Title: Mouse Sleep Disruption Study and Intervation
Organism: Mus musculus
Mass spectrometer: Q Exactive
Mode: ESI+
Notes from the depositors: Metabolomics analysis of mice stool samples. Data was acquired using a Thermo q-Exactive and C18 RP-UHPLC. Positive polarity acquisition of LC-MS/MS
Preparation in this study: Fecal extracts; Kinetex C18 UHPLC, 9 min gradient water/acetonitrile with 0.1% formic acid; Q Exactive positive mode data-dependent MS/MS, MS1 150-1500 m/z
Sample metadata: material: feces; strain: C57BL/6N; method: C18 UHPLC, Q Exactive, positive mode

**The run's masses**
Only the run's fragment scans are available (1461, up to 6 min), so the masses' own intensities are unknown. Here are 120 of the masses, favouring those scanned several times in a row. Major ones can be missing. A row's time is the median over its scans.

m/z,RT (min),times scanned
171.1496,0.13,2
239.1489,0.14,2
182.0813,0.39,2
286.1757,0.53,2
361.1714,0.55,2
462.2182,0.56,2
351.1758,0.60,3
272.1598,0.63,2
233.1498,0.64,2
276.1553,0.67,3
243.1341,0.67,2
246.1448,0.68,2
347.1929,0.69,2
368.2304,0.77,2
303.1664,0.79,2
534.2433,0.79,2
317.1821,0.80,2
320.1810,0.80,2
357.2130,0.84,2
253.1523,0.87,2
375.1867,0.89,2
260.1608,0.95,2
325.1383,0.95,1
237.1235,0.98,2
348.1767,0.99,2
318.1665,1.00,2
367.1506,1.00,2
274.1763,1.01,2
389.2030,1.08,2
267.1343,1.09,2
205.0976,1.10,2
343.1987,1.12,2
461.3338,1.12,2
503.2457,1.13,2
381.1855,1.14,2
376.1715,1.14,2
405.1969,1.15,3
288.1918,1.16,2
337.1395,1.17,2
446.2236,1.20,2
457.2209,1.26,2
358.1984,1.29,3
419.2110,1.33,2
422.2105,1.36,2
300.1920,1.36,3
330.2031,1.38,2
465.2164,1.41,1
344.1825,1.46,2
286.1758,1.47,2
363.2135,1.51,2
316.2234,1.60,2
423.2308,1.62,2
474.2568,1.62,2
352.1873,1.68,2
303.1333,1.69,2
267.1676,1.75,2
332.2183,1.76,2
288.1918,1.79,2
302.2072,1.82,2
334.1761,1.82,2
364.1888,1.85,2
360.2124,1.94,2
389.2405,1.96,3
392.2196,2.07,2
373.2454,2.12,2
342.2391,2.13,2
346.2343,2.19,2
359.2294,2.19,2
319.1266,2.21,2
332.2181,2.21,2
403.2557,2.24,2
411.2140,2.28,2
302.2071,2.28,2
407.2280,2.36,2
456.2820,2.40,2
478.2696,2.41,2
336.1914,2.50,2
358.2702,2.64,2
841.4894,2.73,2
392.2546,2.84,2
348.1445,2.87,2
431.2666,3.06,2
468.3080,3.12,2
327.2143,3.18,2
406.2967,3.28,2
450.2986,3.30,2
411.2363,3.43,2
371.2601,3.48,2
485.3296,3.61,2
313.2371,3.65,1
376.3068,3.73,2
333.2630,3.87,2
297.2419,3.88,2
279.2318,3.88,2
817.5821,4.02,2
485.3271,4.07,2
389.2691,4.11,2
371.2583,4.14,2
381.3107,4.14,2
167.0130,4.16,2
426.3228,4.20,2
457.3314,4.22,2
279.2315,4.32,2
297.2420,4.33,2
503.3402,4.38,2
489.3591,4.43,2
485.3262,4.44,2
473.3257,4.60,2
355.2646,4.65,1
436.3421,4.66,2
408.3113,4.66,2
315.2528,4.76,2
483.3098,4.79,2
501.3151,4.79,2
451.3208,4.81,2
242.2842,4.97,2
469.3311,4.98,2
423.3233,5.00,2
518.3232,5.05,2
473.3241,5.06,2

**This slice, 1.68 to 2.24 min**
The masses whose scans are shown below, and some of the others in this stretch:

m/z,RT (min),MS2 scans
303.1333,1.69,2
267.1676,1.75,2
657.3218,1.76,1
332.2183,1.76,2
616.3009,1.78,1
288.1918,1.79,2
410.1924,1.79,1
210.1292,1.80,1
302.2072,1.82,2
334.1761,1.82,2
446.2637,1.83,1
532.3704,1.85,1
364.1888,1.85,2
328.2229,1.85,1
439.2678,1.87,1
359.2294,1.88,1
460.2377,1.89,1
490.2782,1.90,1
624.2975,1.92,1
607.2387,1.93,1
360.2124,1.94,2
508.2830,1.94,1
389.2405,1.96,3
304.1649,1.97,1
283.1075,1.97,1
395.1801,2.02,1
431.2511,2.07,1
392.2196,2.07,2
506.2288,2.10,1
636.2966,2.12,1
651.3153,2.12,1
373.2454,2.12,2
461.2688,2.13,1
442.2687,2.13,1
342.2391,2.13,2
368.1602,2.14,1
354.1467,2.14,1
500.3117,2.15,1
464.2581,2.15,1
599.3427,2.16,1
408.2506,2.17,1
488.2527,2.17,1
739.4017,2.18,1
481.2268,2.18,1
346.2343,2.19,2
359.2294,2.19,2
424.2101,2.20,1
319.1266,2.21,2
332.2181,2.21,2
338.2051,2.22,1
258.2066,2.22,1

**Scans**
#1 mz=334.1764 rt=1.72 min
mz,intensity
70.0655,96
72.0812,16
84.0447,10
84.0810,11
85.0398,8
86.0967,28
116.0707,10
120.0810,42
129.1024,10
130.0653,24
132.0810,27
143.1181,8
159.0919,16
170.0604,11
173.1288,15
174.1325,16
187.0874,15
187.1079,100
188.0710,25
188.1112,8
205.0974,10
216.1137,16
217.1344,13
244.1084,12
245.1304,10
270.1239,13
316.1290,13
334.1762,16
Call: Tentative composition C17H24N3O4+.
Peak formulas, by exact mass: 70.0655 = C4H8N+ | 72.0812 = C4H10N+ | 84.0447 = C4H6NO+ | 84.0810 = C5H10N+ | 85.0398 = C3H5N2O+ | 86.0967 = C5H12N+ | 116.0707 = C5H10NO2+ | 129.1024 = C6H13N2O+ | 130.0653 = C9H8N+ | 132.0810 = C9H10N+ | 143.1181 = C7H15N2O+ | 159.0919 = C10H11N2+ | 170.0604 = C11H8NO+ | 173.1288 = C8H17N2O2+ | 187.0874 = C11H11N2O+ | 187.1079 = C8H15N2O3+ | 188.0710 = C11H10NO2+ | 205.0974 = C11H13N2O2+ | 216.1137 = C12H14N3O+ | 217.1344 = C13H17N2O+ | 244.1084 = C13H14N3O2+ (C4H10O2 lost) | 245.1304 = C14H17N2O2+ (C3H7NO2 lost) | 270.1239 = C15H16N3O2+ | 334.1762 = C17H24N3O4+ (precursor)

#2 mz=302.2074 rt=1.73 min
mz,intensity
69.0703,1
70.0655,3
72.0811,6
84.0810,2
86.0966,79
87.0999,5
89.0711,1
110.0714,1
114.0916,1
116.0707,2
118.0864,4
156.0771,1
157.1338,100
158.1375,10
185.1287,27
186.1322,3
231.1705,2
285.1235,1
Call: [M+H]+ of C14H27N3O4; a weak lead is Ala-Ile-Val, CCC(C)C(NC(=O)C(C)N)C(=O)NC(C(=O)O)C(C)C or something close to it.
Peak formulas, by exact mass: 72.0811 = C4H10N+ | 86.0966 = C5H12N+ | 118.0864 = C5H12NO2+ | 157.1338 = C8H17N2O+ | 185.1287 = C9H17N2O2+

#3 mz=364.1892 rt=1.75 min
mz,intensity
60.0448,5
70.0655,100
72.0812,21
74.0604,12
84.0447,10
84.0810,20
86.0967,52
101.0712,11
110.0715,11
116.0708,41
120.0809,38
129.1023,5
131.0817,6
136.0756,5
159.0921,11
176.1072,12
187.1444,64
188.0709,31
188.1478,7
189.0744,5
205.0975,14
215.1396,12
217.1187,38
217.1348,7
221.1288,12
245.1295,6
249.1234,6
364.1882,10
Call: [M+H]+ of C15H29N3O5S; a weak lead is Ile-Met-Thr, CCC(C)C(N)C(=O)NC(CCSC)C(=O)NC(C(=O)O)C(C)O or something close to it.
Peak formulas, by exact mass: 60.0448 = C2H6NO+ | 70.0655 = C4H8N+ | 72.0812 = C4H10N+ | 74.0604 = C3H8NO+ | 84.0447 = C4H6NO+ | 84.0810 = C5H10N+ | 86.0967 = C5H12N+ | 101.0712 = C4H9N2O+ | 110.0715 = C5H8N3+ | 116.0708 = C5H10NO2+ | 129.1023 = C6H13N2O+ | 131.0817 = C5H11N2O2+ | 136.0756 = C8H10NO+ | 159.0921 = C10H11N2+ | 176.1072 = C11H14NO+ | 187.1444 = C9H19N2O2+ | 188.0709 = C11H10NO2+ | 215.1396 = C10H19N2O3+ | 217.1187 = C9H17N2O4+ | 217.1348 = C13H17N2O+ | 221.1288 = C12H17N2O2+ | 245.1295 = C14H17N2O2+ | 249.1234 = C13H17N2O3+ | 364.1882 = C15H30N3O5S+ (precursor)

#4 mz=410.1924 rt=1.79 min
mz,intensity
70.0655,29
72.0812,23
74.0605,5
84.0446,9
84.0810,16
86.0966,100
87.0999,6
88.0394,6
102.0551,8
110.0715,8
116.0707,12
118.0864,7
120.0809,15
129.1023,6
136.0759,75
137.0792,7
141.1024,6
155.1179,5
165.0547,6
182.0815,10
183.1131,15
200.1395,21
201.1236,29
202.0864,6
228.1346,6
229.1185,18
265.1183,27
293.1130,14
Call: Likely formula C19H27N3O7 ([M+H]+, ion C19H28N3O7+).
Peak formulas, by exact mass: 70.0655 = C4H8N+ | 72.0812 = C4H10N+ | 74.0605 = C3H8NO+ | 84.0446 = C4H6NO+ | 84.0810 = C5H10N+ | 86.0966 = C5H12N+ | 88.0394 = C3H6NO2+ | 102.0551 = C4H8NO2+ | 110.0715 = C5H8N3+ | 116.0707 = C5H10NO2+ | 118.0864 = C5H12NO2+ | 129.1023 = C6H13N2O+ | 136.0759 = C8H10NO+ | 141.1024 = C7H13N2O+ | 155.1179 = C8H15N2O+ | 165.0547 = C9H9O3+ | 182.0815 = C9H12NO3+ | 183.1131 = C9H15N2O2+ | 200.1395 = C9H18N3O2+ | 201.1236 = C9H17N2O3+ | 202.0864 = C12H12NO2+ | 228.1346 = C10H18N3O3+ | 229.1185 = C10H17N2O4+ | 265.1183 = C13H17N2O4+ | 293.1130 = C14H17N2O5+
Candidates for C19H27N3O7 [M+H]+, with the chance of each: Tyr-Glu-Val, CC(C)C(NC(=O)C(CCC(=O)O)NC(=O)C(N)Cc1ccc(O)cc1)C(=O)O, p=0.14 | Glu-Tyr-Val, CC(C)C(NC(=O)C(Cc1ccc(O)cc1)NC(=O)C(N)CCC(=O)O)C(=O)O, p=0.05 | other, p=0.81

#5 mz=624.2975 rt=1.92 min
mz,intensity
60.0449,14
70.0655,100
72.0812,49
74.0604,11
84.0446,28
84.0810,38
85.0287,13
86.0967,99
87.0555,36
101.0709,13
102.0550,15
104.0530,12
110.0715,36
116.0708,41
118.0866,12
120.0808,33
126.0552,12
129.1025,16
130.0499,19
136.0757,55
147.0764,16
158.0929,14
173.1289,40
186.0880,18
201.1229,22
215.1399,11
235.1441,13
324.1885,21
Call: Tentative composition C25H43N7NaO10+. Another ion of the same compound would help confirm this.
Peak formulas, by exact mass: 60.0449 = C2H6NO+ | 70.0655 = C4H8N+ | 72.0812 = C4H10N+ | 74.0604 = C3H8NO+ | 84.0446 = C4H6NO+ | 84.0810 = C5H10N+ | 85.0287 = C4H5O2+ | 86.0967 = C5H12N+ | 87.0555 = C3H7N2O+ | 101.0709 = C4H9N2O+ | 102.0550 = C4H8NO2+ | 110.0715 = C5H8N3+ | 116.0708 = C5H10NO2+ | 118.0866 = C5H12NO2+ | 126.0552 = C6H8NO2+ | 129.1025 = C6H13N2O+ | 130.0499 = C5H8NO3+ | 136.0757 = C8H10NO+ | 147.0764 = C5H11N2O3+ | 158.0929 = C6H12N3O2+ | 173.1289 = C8H17N2O2+ | 201.1229 = C9H17N2O3+ | 235.1441 = C13H19N2O2+

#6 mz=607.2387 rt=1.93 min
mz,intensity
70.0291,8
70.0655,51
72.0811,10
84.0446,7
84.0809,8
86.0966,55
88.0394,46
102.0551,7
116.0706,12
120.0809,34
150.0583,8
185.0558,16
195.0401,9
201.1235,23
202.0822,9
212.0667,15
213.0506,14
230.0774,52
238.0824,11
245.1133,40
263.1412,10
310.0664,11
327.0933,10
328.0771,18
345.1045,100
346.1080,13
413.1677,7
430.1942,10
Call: Fragments with one fitting formula: 116.0706 C5H10NO2+, 102.0551 C4H8NO2+, 88.0394 C3H6NO2+, 86.0966 C5H12N+, 84.0809 C5H10N+, 84.0446 C4H6NO+, 72.0811 C4H10N+, 70.0655 C4H8N+, 70.0291 C3H4NO+.

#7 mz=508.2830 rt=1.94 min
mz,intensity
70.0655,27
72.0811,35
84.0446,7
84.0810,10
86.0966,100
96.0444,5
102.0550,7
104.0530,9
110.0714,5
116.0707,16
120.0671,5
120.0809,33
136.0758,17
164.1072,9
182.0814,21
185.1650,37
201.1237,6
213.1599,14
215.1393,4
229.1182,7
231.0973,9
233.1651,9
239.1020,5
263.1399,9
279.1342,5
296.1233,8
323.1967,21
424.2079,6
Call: Fragments with one fitting formula: 116.0707 C5H10NO2+, 102.0550 C4H8NO2+, 86.0966 C5H12N+, 84.0810 C5H10N+, 84.0446 C4H6NO+, 72.0811 C4H10N+, 70.0655 C4H8N+.

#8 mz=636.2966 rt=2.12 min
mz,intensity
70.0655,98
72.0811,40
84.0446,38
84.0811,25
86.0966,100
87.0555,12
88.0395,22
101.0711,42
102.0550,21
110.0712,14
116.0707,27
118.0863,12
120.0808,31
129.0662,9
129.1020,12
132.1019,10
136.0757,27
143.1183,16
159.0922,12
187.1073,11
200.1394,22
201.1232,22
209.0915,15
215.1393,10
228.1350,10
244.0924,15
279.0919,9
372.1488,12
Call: Tentative composition C26H43N7NaO10+. Another ion of the same compound would help confirm this.
Peak formulas, by exact mass: 70.0655 = C4H8N+ | 72.0811 = C4H10N+ | 84.0446 = C4H6NO+ | 84.0811 = C5H10N+ | 86.0966 = C5H12N+ | 87.0555 = C3H7N2O+ | 88.0395 = C3H6NO2+ | 101.0711 = C4H9N2O+ | 102.0550 = C4H8NO2+ | 110.0712 = C5H8N3+ | 116.0707 = C5H10NO2+ | 118.0863 = C5H12NO2+ | 129.0662 = C5H9N2O2+ | 129.1020 = C6H13N2O+ | 132.1019 = C6H14NO2+ | 136.0757 = C8H10NO+ | 143.1183 = C7H15N2O+ | 159.0922 = C10H11N2+ | 187.1073 = C8H15N2O3+ | 200.1394 = C9H18N3O2+ | 201.1232 = C9H17N2O3+ | 209.0915 = C10H13N2O3+ | 215.1393 = C10H19N2O3+

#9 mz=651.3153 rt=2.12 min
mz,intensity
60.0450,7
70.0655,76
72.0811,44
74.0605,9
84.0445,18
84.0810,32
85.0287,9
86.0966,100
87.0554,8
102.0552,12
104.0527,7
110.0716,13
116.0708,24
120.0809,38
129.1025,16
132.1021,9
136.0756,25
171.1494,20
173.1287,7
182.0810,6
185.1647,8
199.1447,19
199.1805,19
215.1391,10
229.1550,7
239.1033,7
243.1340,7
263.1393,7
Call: Fragments with one fitting formula: 116.0708 C5H10NO2+, 102.0552 C4H8NO2+, 87.0554 C3H7N2O+, 86.0966 C5H12N+, 85.0287 C4H5O2+, 84.0810 C5H10N+, 84.0445 C4H6NO+, 74.0605 C3H8NO+, 72.0811 C4H10N+, 70.0655 C4H8N+, 60.0450 C2H6NO+.

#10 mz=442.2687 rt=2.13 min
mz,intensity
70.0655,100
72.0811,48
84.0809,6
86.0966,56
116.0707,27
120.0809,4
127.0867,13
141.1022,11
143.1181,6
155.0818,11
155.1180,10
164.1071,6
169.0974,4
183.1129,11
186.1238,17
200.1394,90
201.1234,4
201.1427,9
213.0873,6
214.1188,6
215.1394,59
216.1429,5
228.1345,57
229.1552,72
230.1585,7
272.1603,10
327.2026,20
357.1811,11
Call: Likely formula C20H35N5O6 ([M+H]+, ion C20H36N5O6+). Likely class: Carboxylic acids and derivatives.
Peak formulas, by exact mass: 70.0655 = C4H8N+ | 72.0811 = C4H10N+ | 84.0809 = C5H10N+ | 86.0966 = C5H12N+ | 116.0707 = C5H10NO2+ | 127.0867 = C6H11N2O+ | 141.1022 = C7H13N2O+ | 143.1181 = C7H15N2O+ | 155.0818 = C7H11N2O2+ | 155.1180 = C8H15N2O+ | 164.1071 = C10H14NO+ | 169.0974 = C8H13N2O2+ | 183.1129 = C9H15N2O2+ | 186.1238 = C8H16N3O2+ | 200.1394 = C9H18N3O2+ | 201.1234 = C9H17N2O3+ | 213.0873 = C9H13N2O4+ | 214.1188 = C9H16N3O3+ | 215.1394 = C10H19N2O3+ | 228.1345 = C10H18N3O3+ | 229.1552 = C11H21N2O3+ | 272.1603 = C12H22N3O4+ | 327.2026 = C15H27N4O4+
Candidates for C20H35N5O6 [M+H]+, with the chance of each: CCC(C)C(NC(=O)C(N)CC(N)=O)C(=O)NC(C(=O)N1CCCC1C(=O)O)C(C)C (in silico), p=0.10 | CC(C)CC(NC(=O)C(N)CC(N)=O)C(=O)NC(C(=O)N1CCCC1C(=O)O)C(C)C (in silico), p=0.03 | other, p=0.87

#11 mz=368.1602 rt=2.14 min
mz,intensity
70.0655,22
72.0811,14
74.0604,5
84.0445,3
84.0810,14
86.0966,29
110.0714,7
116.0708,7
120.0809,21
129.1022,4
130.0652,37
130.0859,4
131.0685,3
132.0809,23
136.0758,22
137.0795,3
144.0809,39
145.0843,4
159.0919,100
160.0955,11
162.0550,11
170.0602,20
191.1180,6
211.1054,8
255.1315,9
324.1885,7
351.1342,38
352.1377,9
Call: Likely Tryptophyltyrosine, NC(Cc1c[nH]c2ccccc12)C(=O)NC(Cc1ccc(O)cc1)C(=O)O or a close isomer (C20H21N3O4, [M+H]+). Likely class: Carboxylic acids and derivatives.
Peak formulas, by exact mass: 70.0655 = C4H8N+ | 72.0811 = C4H10N+ | 74.0604 = C3H8NO+ | 84.0810 = C5H10N+ | 86.0966 = C5H12N+ | 110.0714 = C5H8N3+ | 116.0708 = C5H10NO2+ | 130.0652 = C9H8N+ | 132.0809 = C9H10N+ | 136.0758 = C8H10NO+ | 144.0809 = C10H10N+ | 159.0919 = C10H11N2+ | 162.0550 = C9H8NO2+ | 170.0602 = C11H8NO+ | 191.1180 = C11H15N2O+ | 351.1342 = C20H19N2O4+ (NH3 lost)

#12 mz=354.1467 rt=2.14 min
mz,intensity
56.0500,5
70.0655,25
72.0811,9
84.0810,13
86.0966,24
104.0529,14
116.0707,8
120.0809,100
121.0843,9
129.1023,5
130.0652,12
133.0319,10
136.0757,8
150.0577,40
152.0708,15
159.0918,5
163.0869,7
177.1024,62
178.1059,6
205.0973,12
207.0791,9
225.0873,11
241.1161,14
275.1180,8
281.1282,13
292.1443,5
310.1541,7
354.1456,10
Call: Tentative composition C19H20N3O4+. This scan alone may not settle the call.
Peak formulas, by exact mass: 56.0500 = C3H6N+ | 70.0655 = C4H8N+ | 72.0811 = C4H10N+ | 84.0810 = C5H10N+ | 86.0966 = C5H12N+ | 116.0707 = C5H10NO2+ | 129.1023 = C6H13N2O+ | 130.0652 = C9H8N+ | 136.0757 = C8H10NO+ | 152.0708 = C8H10NO2+ | 159.0918 = C10H11N2+ | 163.0869 = C9H11N2O+ | 177.1024 = C10H13N2O+ | 205.0973 = C11H13N2O2+ | 225.0873 = C10H13N2O4+ | 275.1180 = C18H15N2O+ (CH5NO3 lost) | 281.1282 = C17H17N2O2+ (C2H3NO2 lost) | 292.1443 = C18H18N3O+ (CH2O3 lost) | 310.1541 = C18H20N3O2+ (CO2 lost) | 354.1456 = C19H20N3O4+ (precursor)
Candidates for C19H19N3O4 [M+H]+, with the chance of each: Cc1ncc(CO)c(C2NC(C(=O)O)Cc3c2[nH]c2ccccc32)c1O, p=0.25 | Cc1ncc(CO)c(C=NC(Cc2c[nH]c3ccccc23)C(=O)O)c1O, p=0.05 | other, p=0.70

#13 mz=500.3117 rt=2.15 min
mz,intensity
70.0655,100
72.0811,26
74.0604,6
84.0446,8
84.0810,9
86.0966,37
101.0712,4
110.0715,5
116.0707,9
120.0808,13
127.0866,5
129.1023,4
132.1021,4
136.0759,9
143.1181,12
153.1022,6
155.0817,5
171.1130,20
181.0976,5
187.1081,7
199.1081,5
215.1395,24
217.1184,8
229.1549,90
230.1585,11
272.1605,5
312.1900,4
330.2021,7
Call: Likely formula C23H41N5O7 ([M+H]+, ion C23H42N5O7+).
Peak formulas, by exact mass: 70.0655 = C4H8N+ | 72.0811 = C4H10N+ | 74.0604 = C3H8NO+ | 84.0446 = C4H6NO+ | 84.0810 = C5H10N+ | 86.0966 = C5H12N+ | 110.0715 = C5H8N3+ | 116.0707 = C5H10NO2+ | 127.0866 = C6H11N2O+ | 136.0759 = C8H10NO+ | 143.1181 = C7H15N2O+ | 153.1022 = C8H13N2O+ | 155.0817 = C7H11N2O2+ | 171.1130 = C8H15N2O2+ | 181.0976 = C9H13N2O2+ | 187.1081 = C8H15N2O3+ | 199.1081 = C9H15N2O3+ | 215.1395 = C10H19N2O3+ | 217.1184 = C9H17N2O4+ | 229.1549 = C11H21N2O3+ | 272.1605 = C12H22N3O4+ | 330.2021 = C15H28N3O5+

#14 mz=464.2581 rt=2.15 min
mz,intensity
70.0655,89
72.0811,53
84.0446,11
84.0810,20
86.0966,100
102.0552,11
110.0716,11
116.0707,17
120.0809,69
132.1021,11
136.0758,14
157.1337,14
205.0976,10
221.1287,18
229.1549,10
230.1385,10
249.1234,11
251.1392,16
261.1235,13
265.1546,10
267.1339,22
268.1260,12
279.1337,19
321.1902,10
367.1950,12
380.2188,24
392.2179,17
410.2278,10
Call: Fragments with one fitting formula: 116.0707 C5H10NO2+, 102.0552 C4H8NO2+, 86.0966 C5H12N+, 84.0810 C5H10N+, 84.0446 C4H6NO+, 72.0811 C4H10N+, 70.0655 C4H8N+. Tentative formulas, best first: C24H38N3O4S+, score 0.14.

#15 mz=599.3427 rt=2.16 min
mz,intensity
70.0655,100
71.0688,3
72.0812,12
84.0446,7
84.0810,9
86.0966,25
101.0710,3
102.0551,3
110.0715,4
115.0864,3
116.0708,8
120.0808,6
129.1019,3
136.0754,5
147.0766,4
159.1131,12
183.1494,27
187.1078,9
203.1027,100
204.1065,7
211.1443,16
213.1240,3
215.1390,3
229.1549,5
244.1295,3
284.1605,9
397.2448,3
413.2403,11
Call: Fragments with one fitting formula: 116.0708 C5H10NO2+, 86.0966 C5H12N+, 84.0810 C5H10N+, 84.0446 C4H6NO+, 72.0812 C4H10N+, 70.0655 C4H8N+.

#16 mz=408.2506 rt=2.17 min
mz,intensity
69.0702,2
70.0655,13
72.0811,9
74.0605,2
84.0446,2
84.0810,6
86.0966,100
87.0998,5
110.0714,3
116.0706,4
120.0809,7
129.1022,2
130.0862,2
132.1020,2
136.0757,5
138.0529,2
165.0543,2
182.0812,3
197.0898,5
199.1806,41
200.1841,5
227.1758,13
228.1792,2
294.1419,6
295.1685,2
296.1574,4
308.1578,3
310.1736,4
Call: [M+H]+ of C21H33N3O5; a weak lead is Leu-Ile-Tyr, CCC(C)C(NC(=O)C(N)CC(C)C)C(=O)NC(Cc1ccc(O)cc1)C(=O)O or something close to it. Likely class: Polypeptides.
Peak formulas, by exact mass: 70.0655 = C4H8N+ | 72.0811 = C4H10N+ | 84.0810 = C5H10N+ | 86.0966 = C5H12N+ | 116.0706 = C5H10NO2+ | 136.0757 = C8H10NO+ | 199.1806 = C11H23N2O+ | 227.1758 = C12H23N2O2+
Candidates for C21H33N3O5 [M+H]+, with the chance of each: Leu-Ile-Tyr, CCC(C)C(NC(=O)C(N)CC(C)C)C(=O)NC(Cc1ccc(O)cc1)C(=O)O, p=0.05 | Leu-Leu-Tyr, CC(C)CC(N)C(=O)NC(CC(C)C)C(=O)NC(Cc1ccc(O)cc1)C(=O)O, p=0.05 | Ile-Ile-Tyr, CCC(C)C(N)C(=O)NC(C(=O)NC(Cc1ccc(O)cc1)C(=O)O)C(C)CC, p=0.03 | Ile-Leu-Tyr, CCC(C)C(N)C(=O)NC(CC(C)C)C(=O)NC(Cc1ccc(O)cc1)C(=O)O, p=0.03 | other, p=0.84

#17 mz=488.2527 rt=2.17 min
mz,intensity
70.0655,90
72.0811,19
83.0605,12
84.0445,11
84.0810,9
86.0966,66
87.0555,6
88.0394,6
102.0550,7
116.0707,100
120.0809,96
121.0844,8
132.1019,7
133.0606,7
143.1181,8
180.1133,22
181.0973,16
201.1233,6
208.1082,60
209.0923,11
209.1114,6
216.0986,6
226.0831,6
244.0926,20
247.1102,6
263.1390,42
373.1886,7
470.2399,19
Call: Tentative composition C24H34N5O6+. Another ion of the same compound would help confirm this.
Peak formulas, by exact mass: 70.0655 = C4H8N+ | 72.0811 = C4H10N+ | 83.0605 = C4H7N2+ | 84.0445 = C4H6NO+ | 84.0810 = C5H10N+ | 86.0966 = C5H12N+ | 87.0555 = C3H7N2O+ | 88.0394 = C3H6NO2+ | 102.0550 = C4H8NO2+ | 116.0707 = C5H10NO2+ | 132.1019 = C6H14NO2+ | 133.0606 = C4H9N2O3+ | 143.1181 = C7H15N2O+ | 180.1133 = C9H14N3O+ | 181.0973 = C9H13N2O2+ | 201.1233 = C9H17N2O3+ | 208.1082 = C10H14N3O2+ | 209.0923 = C10H13N2O3+ | 216.0986 = C8H14N3O4+ | 226.0831 = C9H12N3O4+ | 244.0926 = C9H14N3O5+ | 263.1390 = C14H19N2O3+ | 373.1886 = C19H25N4O4+ | 470.2399 = C24H32N5O5+ (H2O lost)

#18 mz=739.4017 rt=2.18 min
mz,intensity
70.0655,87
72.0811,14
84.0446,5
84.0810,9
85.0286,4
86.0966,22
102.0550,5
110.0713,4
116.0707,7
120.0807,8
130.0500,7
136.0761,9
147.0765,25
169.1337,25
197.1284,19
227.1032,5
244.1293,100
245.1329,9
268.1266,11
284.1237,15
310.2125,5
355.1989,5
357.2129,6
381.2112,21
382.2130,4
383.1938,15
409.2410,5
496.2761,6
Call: Fragments with one fitting formula: 147.0765 C5H11N2O3+, 130.0500 C5H8NO3+, 116.0707 C5H10NO2+, 86.0966 C5H12N+, 84.0810 C5H10N+, 84.0446 C4H6NO+, 72.0811 C4H10N+, 70.0655 C4H8N+.

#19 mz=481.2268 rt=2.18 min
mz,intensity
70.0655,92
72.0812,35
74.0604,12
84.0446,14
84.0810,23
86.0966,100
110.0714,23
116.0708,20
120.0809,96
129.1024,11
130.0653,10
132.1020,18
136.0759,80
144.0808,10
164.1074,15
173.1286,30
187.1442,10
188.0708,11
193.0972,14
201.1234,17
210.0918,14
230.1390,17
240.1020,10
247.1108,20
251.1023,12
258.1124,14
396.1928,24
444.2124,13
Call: Likely formula C22H32N4O8 ([M+H]+, ion C22H33N4O8+). This scan alone may not settle the call.
Peak formulas, by exact mass: 70.0655 = C4H8N+ | 72.0812 = C4H10N+ | 74.0604 = C3H8NO+ | 84.0446 = C4H6NO+ | 84.0810 = C5H10N+ | 86.0966 = C5H12N+ | 110.0714 = C5H8N3+ | 116.0708 = C5H10NO2+ | 129.1024 = C6H13N2O+ | 130.0653 = C9H8N+ | 132.1020 = C6H14NO2+ | 136.0759 = C8H10NO+ | 144.0808 = C10H10N+ | 164.1074 = C10H14NO+ | 173.1286 = C8H17N2O2+ | 187.1442 = C9H19N2O2+ | 188.0708 = C11H10NO2+ | 193.0972 = C10H13N2O2+ | 201.1234 = C9H17N2O3+ | 210.0918 = C14H12NO+ | 230.1390 = C11H20NO4+ | 240.1020 = C15H14NO2+ | 251.1023 = C12H15N2O4+ | 258.1124 = C15H16NO3+
Candidates for C22H32N4O8 [M+H]+, with the chance of each: CC(C)C(NC(=O)C(N)CO)C(=O)NC(CCC(=O)O)C(=O)NC(Cc1ccccc1)C(=O)O (in silico), p=0.16 | other, p=0.84

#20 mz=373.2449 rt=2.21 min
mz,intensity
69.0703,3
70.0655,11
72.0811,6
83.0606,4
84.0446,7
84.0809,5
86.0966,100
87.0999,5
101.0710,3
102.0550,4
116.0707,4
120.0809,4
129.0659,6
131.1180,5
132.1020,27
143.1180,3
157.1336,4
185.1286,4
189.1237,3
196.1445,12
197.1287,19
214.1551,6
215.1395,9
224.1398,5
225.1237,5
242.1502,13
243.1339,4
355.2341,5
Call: [M+H]+ of C17H32N4O5; a weak lead is Gln-Leu-Ile, CCC(C)C(NC(=O)C(CC(C)C)NC(=O)C(N)CCC(N)=O)C(=O)O or something close to it. Likely class: Carboxylic acids and derivatives.
Peak formulas, by exact mass: 70.0655 = C4H8N+ | 72.0811 = C4H10N+ | 84.0446 = C4H6NO+ | 84.0809 = C5H10N+ | 86.0966 = C5H12N+ | 102.0550 = C4H8NO2+ | 116.0707 = C5H10NO2+ | 129.0659 = C5H9N2O2+ | 131.1180 = C6H15N2O+ | 132.1020 = C6H14NO2+ | 196.1445 = C10H18N3O+ | 197.1287 = C10H17N2O2+ | 214.1551 = C10H20N3O2+ | 215.1395 = C10H19N2O3+ | 224.1398 = C11H18N3O2+ | 225.1237 = C11H17N2O3+ | 242.1502 = C11H20N3O3+ | 355.2341 = C17H31N4O4+ (H2O lost)

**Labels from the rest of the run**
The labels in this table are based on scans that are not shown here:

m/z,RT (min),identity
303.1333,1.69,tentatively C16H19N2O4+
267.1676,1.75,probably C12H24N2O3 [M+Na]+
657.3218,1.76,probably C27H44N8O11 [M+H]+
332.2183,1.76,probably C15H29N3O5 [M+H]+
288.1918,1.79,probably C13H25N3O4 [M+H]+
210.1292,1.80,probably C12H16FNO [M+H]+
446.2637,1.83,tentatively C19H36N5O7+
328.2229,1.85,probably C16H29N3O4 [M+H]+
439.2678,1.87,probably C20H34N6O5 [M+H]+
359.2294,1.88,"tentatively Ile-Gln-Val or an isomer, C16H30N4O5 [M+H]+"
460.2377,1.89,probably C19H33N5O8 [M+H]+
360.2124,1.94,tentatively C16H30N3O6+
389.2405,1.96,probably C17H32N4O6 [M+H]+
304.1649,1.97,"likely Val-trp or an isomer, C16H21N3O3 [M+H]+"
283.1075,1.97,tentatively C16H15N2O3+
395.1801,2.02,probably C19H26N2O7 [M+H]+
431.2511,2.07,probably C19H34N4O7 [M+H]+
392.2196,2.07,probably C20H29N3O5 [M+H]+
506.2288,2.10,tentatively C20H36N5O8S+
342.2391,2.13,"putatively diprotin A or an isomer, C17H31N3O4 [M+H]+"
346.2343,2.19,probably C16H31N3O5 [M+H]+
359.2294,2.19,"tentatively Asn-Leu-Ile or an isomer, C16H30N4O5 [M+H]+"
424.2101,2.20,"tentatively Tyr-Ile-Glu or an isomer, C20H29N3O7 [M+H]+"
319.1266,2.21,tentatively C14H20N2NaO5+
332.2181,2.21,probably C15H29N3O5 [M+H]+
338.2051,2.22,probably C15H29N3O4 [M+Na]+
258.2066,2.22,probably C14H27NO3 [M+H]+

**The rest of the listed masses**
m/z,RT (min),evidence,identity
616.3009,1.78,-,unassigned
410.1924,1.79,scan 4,probably C19H27N3O7 [M+H]+
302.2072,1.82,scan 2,"tentatively Ala-Ile-Val or an isomer, C14H27N3O4 [M+H]+"
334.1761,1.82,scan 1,tentatively C17H24N3O4+
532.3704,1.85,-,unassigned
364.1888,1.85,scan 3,"tentatively Ile-Met-Thr or an isomer, C15H29N3O5S [M+H]+"
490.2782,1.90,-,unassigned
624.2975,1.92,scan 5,tentatively C25H43N7NaO10+
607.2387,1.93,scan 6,unassigned
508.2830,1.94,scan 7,unassigned
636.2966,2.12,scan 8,tentatively C26H43N7NaO10+
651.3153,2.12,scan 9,unassigned
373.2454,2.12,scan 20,"tentatively Gln-Leu-Ile or an isomer, C17H32N4O5 [M+H]+"
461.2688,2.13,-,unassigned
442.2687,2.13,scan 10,probably C20H35N5O6 [M+H]+
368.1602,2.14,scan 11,"likely Tryptophyltyrosine or an isomer, C20H21N3O4 [M+H]+"
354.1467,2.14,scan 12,tentatively C19H20N3O4+
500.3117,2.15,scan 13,probably C23H41N5O7 [M+H]+
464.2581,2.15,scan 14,unassigned
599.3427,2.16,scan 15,unassigned
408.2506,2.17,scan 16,"tentatively Leu-Ile-Tyr or an isomer, C21H33N3O5 [M+H]+"
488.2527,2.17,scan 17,tentatively C24H34N5O6+
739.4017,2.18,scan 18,unassigned
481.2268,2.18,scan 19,probably C22H32N4O8 [M+H]+